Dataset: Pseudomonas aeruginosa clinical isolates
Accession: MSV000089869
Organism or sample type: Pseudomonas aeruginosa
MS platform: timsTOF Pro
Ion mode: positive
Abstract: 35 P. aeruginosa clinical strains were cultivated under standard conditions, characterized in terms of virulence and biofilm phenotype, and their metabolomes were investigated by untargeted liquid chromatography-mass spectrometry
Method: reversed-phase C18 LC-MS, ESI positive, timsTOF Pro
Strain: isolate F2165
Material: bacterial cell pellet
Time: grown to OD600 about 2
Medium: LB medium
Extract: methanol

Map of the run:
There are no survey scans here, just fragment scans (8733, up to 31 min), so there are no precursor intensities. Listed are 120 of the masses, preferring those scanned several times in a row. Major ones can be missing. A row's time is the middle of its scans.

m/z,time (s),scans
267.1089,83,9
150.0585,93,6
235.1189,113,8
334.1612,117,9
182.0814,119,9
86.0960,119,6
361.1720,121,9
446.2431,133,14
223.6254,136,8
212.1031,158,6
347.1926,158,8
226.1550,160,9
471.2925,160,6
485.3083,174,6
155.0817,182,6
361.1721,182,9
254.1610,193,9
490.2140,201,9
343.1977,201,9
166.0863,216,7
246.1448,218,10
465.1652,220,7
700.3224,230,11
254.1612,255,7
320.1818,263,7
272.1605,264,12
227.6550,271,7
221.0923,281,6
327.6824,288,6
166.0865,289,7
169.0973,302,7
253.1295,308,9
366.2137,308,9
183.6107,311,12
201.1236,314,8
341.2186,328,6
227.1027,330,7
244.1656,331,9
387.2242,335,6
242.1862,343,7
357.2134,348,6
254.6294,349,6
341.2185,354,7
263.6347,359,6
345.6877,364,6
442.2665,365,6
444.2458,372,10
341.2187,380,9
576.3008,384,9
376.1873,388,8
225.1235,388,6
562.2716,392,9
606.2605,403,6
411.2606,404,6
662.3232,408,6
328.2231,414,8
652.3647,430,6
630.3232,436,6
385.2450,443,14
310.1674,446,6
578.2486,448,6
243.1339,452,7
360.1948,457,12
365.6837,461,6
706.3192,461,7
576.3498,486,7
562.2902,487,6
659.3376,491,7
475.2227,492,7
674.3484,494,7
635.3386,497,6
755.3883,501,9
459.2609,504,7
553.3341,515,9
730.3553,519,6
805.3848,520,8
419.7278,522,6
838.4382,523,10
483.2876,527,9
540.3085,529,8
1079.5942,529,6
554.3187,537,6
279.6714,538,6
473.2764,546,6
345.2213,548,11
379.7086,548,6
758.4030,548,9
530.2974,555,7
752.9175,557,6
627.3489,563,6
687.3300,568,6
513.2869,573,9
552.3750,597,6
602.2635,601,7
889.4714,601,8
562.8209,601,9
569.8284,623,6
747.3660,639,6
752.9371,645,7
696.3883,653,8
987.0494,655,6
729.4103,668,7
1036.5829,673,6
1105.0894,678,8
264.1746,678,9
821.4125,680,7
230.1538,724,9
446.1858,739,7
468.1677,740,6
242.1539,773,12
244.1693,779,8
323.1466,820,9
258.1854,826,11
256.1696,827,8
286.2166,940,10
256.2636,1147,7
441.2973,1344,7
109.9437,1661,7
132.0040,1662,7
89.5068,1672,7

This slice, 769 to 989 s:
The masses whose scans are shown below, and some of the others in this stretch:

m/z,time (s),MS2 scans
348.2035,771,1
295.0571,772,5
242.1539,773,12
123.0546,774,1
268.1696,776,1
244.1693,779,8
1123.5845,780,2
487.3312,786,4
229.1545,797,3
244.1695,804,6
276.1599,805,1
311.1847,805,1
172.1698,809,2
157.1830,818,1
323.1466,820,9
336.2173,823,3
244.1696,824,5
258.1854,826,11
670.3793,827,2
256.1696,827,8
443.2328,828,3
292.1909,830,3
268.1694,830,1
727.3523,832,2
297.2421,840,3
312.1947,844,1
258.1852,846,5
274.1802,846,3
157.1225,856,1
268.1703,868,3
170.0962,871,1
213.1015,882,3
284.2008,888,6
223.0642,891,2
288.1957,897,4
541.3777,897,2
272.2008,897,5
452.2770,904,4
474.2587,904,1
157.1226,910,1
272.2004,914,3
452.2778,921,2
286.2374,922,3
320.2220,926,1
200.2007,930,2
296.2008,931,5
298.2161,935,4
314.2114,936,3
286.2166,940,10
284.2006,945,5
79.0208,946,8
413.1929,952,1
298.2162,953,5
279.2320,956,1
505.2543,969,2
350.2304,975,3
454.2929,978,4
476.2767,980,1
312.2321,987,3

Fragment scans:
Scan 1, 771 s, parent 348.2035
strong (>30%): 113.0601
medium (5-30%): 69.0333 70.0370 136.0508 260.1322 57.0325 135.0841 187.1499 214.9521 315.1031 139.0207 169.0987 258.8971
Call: Tentative composition C16H30NO7+. This scan alone may not settle the call.
Annotated peaks: 113.0601: C6H9O2+ | 69.0333: C4H5O+
Possible structures for C16H26O7 [M+NH4]+ (probability): 0.27 Tetraethylene glycol dimethacrylate, C=C(C)C(=O)OCCOCCOCCOCCOC(=O)C(=C)C | 0.73 none of these

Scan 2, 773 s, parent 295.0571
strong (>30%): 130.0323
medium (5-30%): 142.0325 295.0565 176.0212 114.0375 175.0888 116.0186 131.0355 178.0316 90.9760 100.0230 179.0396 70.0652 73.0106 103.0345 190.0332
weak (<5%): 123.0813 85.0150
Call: Likely formula C13H14N2O2S2 ([M+H]+, ion C13H15N2O2S2+).
Annotated peaks: 295.0565: precursor | 190.0332: C10H8NOS+ | 178.0316: C9H8NOS+ | 142.0325: C6H8NOS+ | 130.0323: C5H8NOS+ | 123.0813: C8H11O+ | 114.0375: C5H8NS+ | 73.0106: C3H5S+ | 70.0652: C4H8N+
Possible structures for C13H14N2O2S2 [M+H]+ (probability): 0.19 CN1C(=O)CSC1C1CSC(c2ccccc2O)=N1 (in silico) | 0.81 none of these

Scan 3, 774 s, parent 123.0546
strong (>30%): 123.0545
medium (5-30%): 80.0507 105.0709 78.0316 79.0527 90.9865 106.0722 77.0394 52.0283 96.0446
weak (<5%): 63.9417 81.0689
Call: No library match. No confident formula. Losses from the precursor: HCN to 96.0446. Small ions: 96.0446 C5H6NO+.

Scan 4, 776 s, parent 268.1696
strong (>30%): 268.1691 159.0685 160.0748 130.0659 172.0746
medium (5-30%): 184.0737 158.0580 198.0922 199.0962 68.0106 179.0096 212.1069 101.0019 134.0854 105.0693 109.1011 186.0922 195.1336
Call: Composition C18H22NO+; not identified further. This scan alone may not settle the call.

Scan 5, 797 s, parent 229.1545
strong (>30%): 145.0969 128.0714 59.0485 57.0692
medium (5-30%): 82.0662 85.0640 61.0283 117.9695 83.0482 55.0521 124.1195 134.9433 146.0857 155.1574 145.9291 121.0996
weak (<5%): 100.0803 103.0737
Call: Likely formula C11H20N2O3 ([M+H]+, ion C11H21N2O3+). This scan alone may not settle the call.
Annotated peaks: 145.0969: C6H13N2O2+ (C5H8O lost) | 128.0714: C6H10NO2+ | 85.0640: C5H9O+ | 83.0482: C5H7O+ | 82.0662: C5H8N+ | 61.0283: C2H5O2+ | 59.0485: C3H7O+ | 57.0692: C4H9+

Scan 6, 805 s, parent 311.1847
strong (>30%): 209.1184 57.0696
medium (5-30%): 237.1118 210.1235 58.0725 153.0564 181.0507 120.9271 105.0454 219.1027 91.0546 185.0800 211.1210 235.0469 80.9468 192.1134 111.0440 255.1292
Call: Likely formula C17H26O5 ([M+H]+, ion C17H27O5+). This scan alone may not settle the call.
Annotated peaks: 237.1118: C13H17O4+ (C4H10O lost) | 209.1184: C12H17O3+ | 181.0507: C9H9O4+ | 111.0440: C6H7O2+ | 91.0546: C7H7+ | 57.0696: C4H9+

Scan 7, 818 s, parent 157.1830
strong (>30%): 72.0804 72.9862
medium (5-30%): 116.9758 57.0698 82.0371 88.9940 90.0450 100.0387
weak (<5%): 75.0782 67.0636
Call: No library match. No confident formula.

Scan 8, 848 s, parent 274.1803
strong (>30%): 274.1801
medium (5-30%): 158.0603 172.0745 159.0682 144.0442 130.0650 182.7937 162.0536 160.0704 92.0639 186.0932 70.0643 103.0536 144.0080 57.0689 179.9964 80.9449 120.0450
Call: Composition C17H24NO2+; not identified further.

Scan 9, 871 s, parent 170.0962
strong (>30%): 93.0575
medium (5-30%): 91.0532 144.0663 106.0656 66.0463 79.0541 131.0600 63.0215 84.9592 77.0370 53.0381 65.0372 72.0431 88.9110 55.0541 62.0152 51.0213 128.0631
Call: Composition C12H12N+; not identified further.
Annotated peaks: 106.0656: C7H8N+ (C5H4 lost) | 93.0575: C6H7N+• | 79.0541: C6H7+ (C6H5N lost) | 55.0541: C4H7+ | 53.0381: C4H5+

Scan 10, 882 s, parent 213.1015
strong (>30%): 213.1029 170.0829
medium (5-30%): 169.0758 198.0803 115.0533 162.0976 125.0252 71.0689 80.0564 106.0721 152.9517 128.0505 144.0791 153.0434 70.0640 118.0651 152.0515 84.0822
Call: Composition C13H13N2O+; not identified further. This scan alone may not settle the call.

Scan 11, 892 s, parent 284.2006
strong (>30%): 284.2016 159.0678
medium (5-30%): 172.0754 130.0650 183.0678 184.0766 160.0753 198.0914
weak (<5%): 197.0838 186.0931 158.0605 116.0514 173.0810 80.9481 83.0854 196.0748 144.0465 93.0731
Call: Likely formula C19H25NO ([M+H]+, ion C19H26NO+).
Annotated peaks: 284.2016: precursor | 198.0914: C13H12NO+ (C6H14 lost) | 184.0766: C12H10NO+ | 172.0754: C11H10NO+ | 160.0753: C10H10NO+ | 159.0678: C10H9NO+• | 158.0605: C10H8NO+ | 130.0650: C9H8N+ | 83.0854: C6H11+

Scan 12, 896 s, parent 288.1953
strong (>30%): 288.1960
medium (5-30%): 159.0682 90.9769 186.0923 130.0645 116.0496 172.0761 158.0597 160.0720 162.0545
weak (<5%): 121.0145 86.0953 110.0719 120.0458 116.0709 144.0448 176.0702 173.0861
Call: Composition C18H26NO2+; not identified further. Likely class: Quinolines and derivatives.
Annotated peaks: 288.1960: precursor | 186.0923: C12H12NO+ | 176.0702: C10H10NO2+ | 172.0761: C11H10NO+ | 162.0545: C9H8NO2+ | 159.0682: C10H9NO+• | 158.0597: C10H8NO+ | 144.0448: C9H6NO+ | 130.0645: C9H8N+ | 116.0709: C5H10NO2+ | 116.0496: C8H6N+

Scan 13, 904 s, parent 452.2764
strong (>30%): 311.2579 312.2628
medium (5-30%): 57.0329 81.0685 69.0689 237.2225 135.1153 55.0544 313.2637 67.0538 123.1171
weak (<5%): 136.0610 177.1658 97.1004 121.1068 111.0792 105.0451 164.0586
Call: Fragments are those of a lysophosphatidylethanolamine. Mass fits LPE 16:1, C21H42NO7P, as [M+H]+.
Annotated peaks: 311.2579: C19H35O3+ | 237.2225: C16H29O+ | 136.0610: C4H10NO4+ | 123.1171: C9H15+ | 97.1004: C7H13+ | 67.0538: C5H7+ | 57.0329: C3H5O+ | 55.0544: C4H7+

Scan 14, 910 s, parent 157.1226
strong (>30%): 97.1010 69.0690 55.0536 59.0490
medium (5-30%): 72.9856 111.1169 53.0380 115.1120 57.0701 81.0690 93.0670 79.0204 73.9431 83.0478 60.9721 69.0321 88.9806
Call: Likely formula C9H16O2 ([M+H]+, ion C9H17O2+).
Annotated peaks: 115.1120: C7H15O+ (C2H2O lost) | 111.1169: C8H15+ (CH2O2 lost) | 97.1010: C7H13+ (C2H4O2 lost) | 81.0690: C6H9+ (C3H8O2 lost) | 69.0690: C5H9+ (C4H8O2 lost) | 59.0490: C3H7O+ (C6H10O lost) | 57.0701: C4H9+ | 55.0536: C4H7+ | 53.0380: C4H5+

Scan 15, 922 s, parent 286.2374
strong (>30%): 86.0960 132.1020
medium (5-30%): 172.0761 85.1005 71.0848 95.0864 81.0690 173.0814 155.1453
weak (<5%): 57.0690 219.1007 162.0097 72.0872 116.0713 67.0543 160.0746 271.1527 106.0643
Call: Likely formula C16H31NO3 ([M+H]+, ion C16H32NO3+). Likely class: Carboxylic acids and derivatives.
Annotated peaks: 132.1020: C6H14NO2+ | 95.0864: C7H11+ | 86.0960: C5H12N+ | 85.1005: C6H13+ | 81.0690: C6H9+ | 71.0848: C5H11+ | 57.0690: C4H9+

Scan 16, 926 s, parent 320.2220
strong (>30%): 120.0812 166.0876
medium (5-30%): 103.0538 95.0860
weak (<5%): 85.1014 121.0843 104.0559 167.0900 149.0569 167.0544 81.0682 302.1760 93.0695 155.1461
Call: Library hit: Phe-C10:0; C19H29NO3; [M+H]+; CCCCCCCCCC(=O)NC(Cc1ccccc1)C(=O)O.
Annotated peaks: 120.0812: C8H10N+ phenylalanine immonium | 103.0538: C8H7+ | 95.0860: C7H11+ | 85.1014: C6H13+

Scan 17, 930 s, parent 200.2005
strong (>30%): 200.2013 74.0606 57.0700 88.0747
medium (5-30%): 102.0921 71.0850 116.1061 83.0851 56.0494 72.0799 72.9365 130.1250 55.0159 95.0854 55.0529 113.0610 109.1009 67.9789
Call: Likely formula C12H25NO ([M+H]+, ion C12H26NO+).
Annotated peaks: 200.2013: precursor | 116.1061: C6H14NO+ (C6H12 lost) | 109.1009: C8H13+ | 102.0921: C5H12NO+ (C7H14 lost) | 95.0854: C7H11+ | 83.0851: C6H11+ | 74.0606: C3H8NO+ | 72.0799: C4H10N+ | 71.0850: C5H11+ | 57.0700: C4H9+ | 56.0494: C3H6N+
Possible structures for C12H25NO [M+H]+ (probability): 0.46 Dodecanamide, CCCCCCCCCCCC(N)=O | 0.54 none of these

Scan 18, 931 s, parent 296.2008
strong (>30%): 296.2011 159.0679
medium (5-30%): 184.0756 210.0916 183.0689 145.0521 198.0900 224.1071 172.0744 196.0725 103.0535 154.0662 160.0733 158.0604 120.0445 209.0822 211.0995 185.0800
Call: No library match. Ranked ion formulas (unconfirmed): C20H26NO+ 0.76. If right, neutral C20H25NO, [M+H]+. Assuming C20H26NO+: fragment formulas: 224.1071 C15H14NO+, 210.0916 C14H12NO+, 184.0756 C12H10NO+, 158.0604 C10H8NO+, 154.0662 C11H8N+, 120.0445 C7H6NO+, 103.0535 C8H7+.

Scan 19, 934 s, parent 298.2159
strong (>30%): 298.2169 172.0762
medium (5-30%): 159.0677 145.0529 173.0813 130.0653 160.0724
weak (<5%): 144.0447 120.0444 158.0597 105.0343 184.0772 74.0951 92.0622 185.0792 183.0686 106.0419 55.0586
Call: Likely formula C20H27NO ([M+H]+, ion C20H28NO+). Likely class: Quinolines and derivatives.
Annotated peaks: 298.2169: precursor | 172.0762: C11H10NO+ | 159.0677: C10H9NO+• | 158.0597: C10H8NO+ | 145.0529: C9H7NO+• | 144.0447: C9H6NO+ | 130.0653: C9H8N+ | 120.0444: C7H6NO+ | 105.0343: C7H5O+
Possible structures for C20H27NO [M+H]+ (probability): 0.22 2-[(Z)-undec-4-enyl]-1H-quinolin-4-one, CCCCCCC=CCCCc1cc(=O)c2ccccc2[nH]1 | 0.78 none of these

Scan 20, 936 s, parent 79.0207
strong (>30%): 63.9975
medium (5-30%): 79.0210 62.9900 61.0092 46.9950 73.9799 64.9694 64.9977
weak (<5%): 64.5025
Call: [M+H]+ of C2H6OS, probably Dimethyl sulfoxide, C[S+](C)[O-].
Annotated peaks: 79.0210: precursor | 62.9900: CH3OS+ (CH4 lost) | 46.9950: CH3S+ (CH4O lost)
Possible structures for C2H6OS [M+H]+ (probability): 0.76 Dimethyl sulfoxide, C[S+](C)[O-] | 0.24 none of these

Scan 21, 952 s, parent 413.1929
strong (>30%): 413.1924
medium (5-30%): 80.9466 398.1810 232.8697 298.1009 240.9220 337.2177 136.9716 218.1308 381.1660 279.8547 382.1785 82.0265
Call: Tentative composition C22H30NaO6+.

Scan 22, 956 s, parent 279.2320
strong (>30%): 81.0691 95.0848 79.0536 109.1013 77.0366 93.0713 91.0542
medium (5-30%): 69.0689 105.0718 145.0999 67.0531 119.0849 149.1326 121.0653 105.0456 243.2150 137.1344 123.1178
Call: Composition C18H31O2+; not identified further.
Annotated peaks: 149.1326: C11H17+ | 123.1178: C9H15+ | 121.0653: C8H9O+ | 119.0849: C9H11+ | 109.1013: C8H13+ | 95.0848: C7H11+ | 91.0542: C7H7+ | 81.0691: C6H9+ | 79.0536: C6H7+

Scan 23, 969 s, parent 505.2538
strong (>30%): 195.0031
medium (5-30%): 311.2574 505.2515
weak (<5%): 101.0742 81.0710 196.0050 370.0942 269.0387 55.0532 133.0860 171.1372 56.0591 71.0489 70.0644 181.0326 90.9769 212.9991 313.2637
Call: Lipid LPG 16:1 (C22H43O9P, [M+Na]+); chains and positions are not fixed.
Annotated peaks: 505.2515: precursor | 195.0031: C3H9NaO6P+

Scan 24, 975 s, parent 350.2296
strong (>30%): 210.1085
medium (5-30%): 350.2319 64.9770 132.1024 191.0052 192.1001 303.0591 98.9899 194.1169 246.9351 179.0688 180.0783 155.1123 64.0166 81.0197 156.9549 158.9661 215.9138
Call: Tentative composition C18H33NNaO4+. This scan alone may not settle the call.

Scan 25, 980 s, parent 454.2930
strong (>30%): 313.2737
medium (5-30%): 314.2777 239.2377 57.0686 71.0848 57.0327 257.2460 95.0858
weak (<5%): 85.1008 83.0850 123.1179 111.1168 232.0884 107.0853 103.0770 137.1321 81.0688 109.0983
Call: lysophosphatidylethanolamine; LPE 16:0; C21H44NO7P; [M+H]+.
Annotated peaks: 313.2737: C19H37O3+ | 239.2377: C16H31O+ | 95.0858: C7H11+ | 85.1008: C6H13+ | 71.0848: C5H11+ | 57.0327: C3H5O+

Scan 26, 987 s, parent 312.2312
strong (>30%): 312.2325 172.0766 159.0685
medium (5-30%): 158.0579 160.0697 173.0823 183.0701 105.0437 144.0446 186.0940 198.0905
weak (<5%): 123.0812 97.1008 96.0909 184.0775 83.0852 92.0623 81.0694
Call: Likely formula C21H29NO ([M+H]+, ion C21H30NO+). Likely class: Quinolines and derivatives.
Annotated peaks: 312.2325: precursor | 172.0766: C11H10NO+ | 159.0685: C10H9NO+• | 144.0446: C9H6NO+ | 123.0812: C8H11O+ | 97.1008: C7H13+ | 83.0852: C6H11+ | 81.0694: C6H9+
Possible structures for C21H29NO [M+H]+ (probability): 0.08 2-(3'-(2'-hexylcyclopropyl)propyl)-4-hydroxyquinoline, CCCCCCC1CC1CCCc1cc(=O)c2ccccc2[nH]1 | 0.07 CCCCCCCCCC=CCc1cc(=O)c2ccccc2[nH]1 (in silico) | 0.85 none of these

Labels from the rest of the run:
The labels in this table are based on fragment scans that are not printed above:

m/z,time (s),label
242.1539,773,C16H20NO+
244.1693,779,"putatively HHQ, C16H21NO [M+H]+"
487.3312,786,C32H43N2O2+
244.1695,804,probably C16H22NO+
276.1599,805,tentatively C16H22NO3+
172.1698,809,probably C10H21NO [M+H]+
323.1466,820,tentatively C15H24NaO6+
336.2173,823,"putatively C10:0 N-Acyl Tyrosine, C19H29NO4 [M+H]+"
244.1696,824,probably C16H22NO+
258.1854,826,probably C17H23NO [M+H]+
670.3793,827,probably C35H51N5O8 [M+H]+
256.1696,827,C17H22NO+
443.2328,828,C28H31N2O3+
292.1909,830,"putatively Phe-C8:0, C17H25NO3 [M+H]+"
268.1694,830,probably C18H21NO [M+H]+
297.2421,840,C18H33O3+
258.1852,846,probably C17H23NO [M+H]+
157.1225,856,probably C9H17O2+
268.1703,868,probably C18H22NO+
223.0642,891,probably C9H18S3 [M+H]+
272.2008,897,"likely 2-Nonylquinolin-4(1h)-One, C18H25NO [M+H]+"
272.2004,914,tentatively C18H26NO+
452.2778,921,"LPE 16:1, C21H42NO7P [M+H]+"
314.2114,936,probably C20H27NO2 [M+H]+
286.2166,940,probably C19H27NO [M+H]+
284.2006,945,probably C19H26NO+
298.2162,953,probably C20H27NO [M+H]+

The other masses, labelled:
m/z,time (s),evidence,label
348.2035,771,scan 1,tentatively C16H30NO7+
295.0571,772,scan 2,probably C13H14N2O2S2 [M+H]+
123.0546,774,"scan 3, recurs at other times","unassigned (perhaps background, or a peak's tail)"
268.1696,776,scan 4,probably C18H22NO+
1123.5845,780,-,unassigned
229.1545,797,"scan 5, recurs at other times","probably C11H20N2O3 [M+H]+ (perhaps background, or a peak's tail)"
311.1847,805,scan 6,probably C17H26O5 [M+H]+
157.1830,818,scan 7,unassigned
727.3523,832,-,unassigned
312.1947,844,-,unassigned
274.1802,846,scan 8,probably C17H24NO2+
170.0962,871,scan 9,C12H12N+
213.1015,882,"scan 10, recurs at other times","probably C13H13N2O+ (perhaps background, or a peak's tail)"
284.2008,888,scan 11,probably C19H25NO [M+H]+
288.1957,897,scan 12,C18H26NO2+
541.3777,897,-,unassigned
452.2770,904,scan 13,"LPE 16:1, C21H42NO7P [M+H]+"
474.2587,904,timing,probably [M+Na]+ of the molecule that gives 452.2770 (LPE 16:1)
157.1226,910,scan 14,probably C9H16O2 [M+H]+
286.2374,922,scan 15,probably C16H31NO3 [M+H]+
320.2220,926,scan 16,"putatively Phe-C10:0, C19H29NO3 [M+H]+"
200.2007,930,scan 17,probably C12H25NO [M+H]+
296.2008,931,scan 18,unassigned
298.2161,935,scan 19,probably C20H27NO [M+H]+
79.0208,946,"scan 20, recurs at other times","likely Dimethyl sulfoxide, C2H6OS [M+H]+, usually a lab contaminant (perhaps background, or a peak's tail)"
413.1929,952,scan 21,tentatively C22H30NaO6+
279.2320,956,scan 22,C18H31O2+
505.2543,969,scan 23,"LPG 16:1, C22H43O9P [M+Na]+"
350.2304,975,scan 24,tentatively C18H33NNaO4+
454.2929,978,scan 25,"LPE 16:0, C21H44NO7P [M+H]+"
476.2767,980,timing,probably [M+Na]+ of the molecule that gives 454.2929 (LPE 16:0)
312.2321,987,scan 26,probably C21H29NO [M+H]+

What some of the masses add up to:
- At 904 s, 2 masses probably come from one molecule, LPE 16:1 (C21H42NO7P): 452.2770 [M+H]+ and 474.2587 [M+Na]+.
- At 978 s, 2 masses probably come from one molecule, LPE 16:0 (C21H44NO7P): 454.2929 [M+H]+ and 476.2767 [M+Na]+.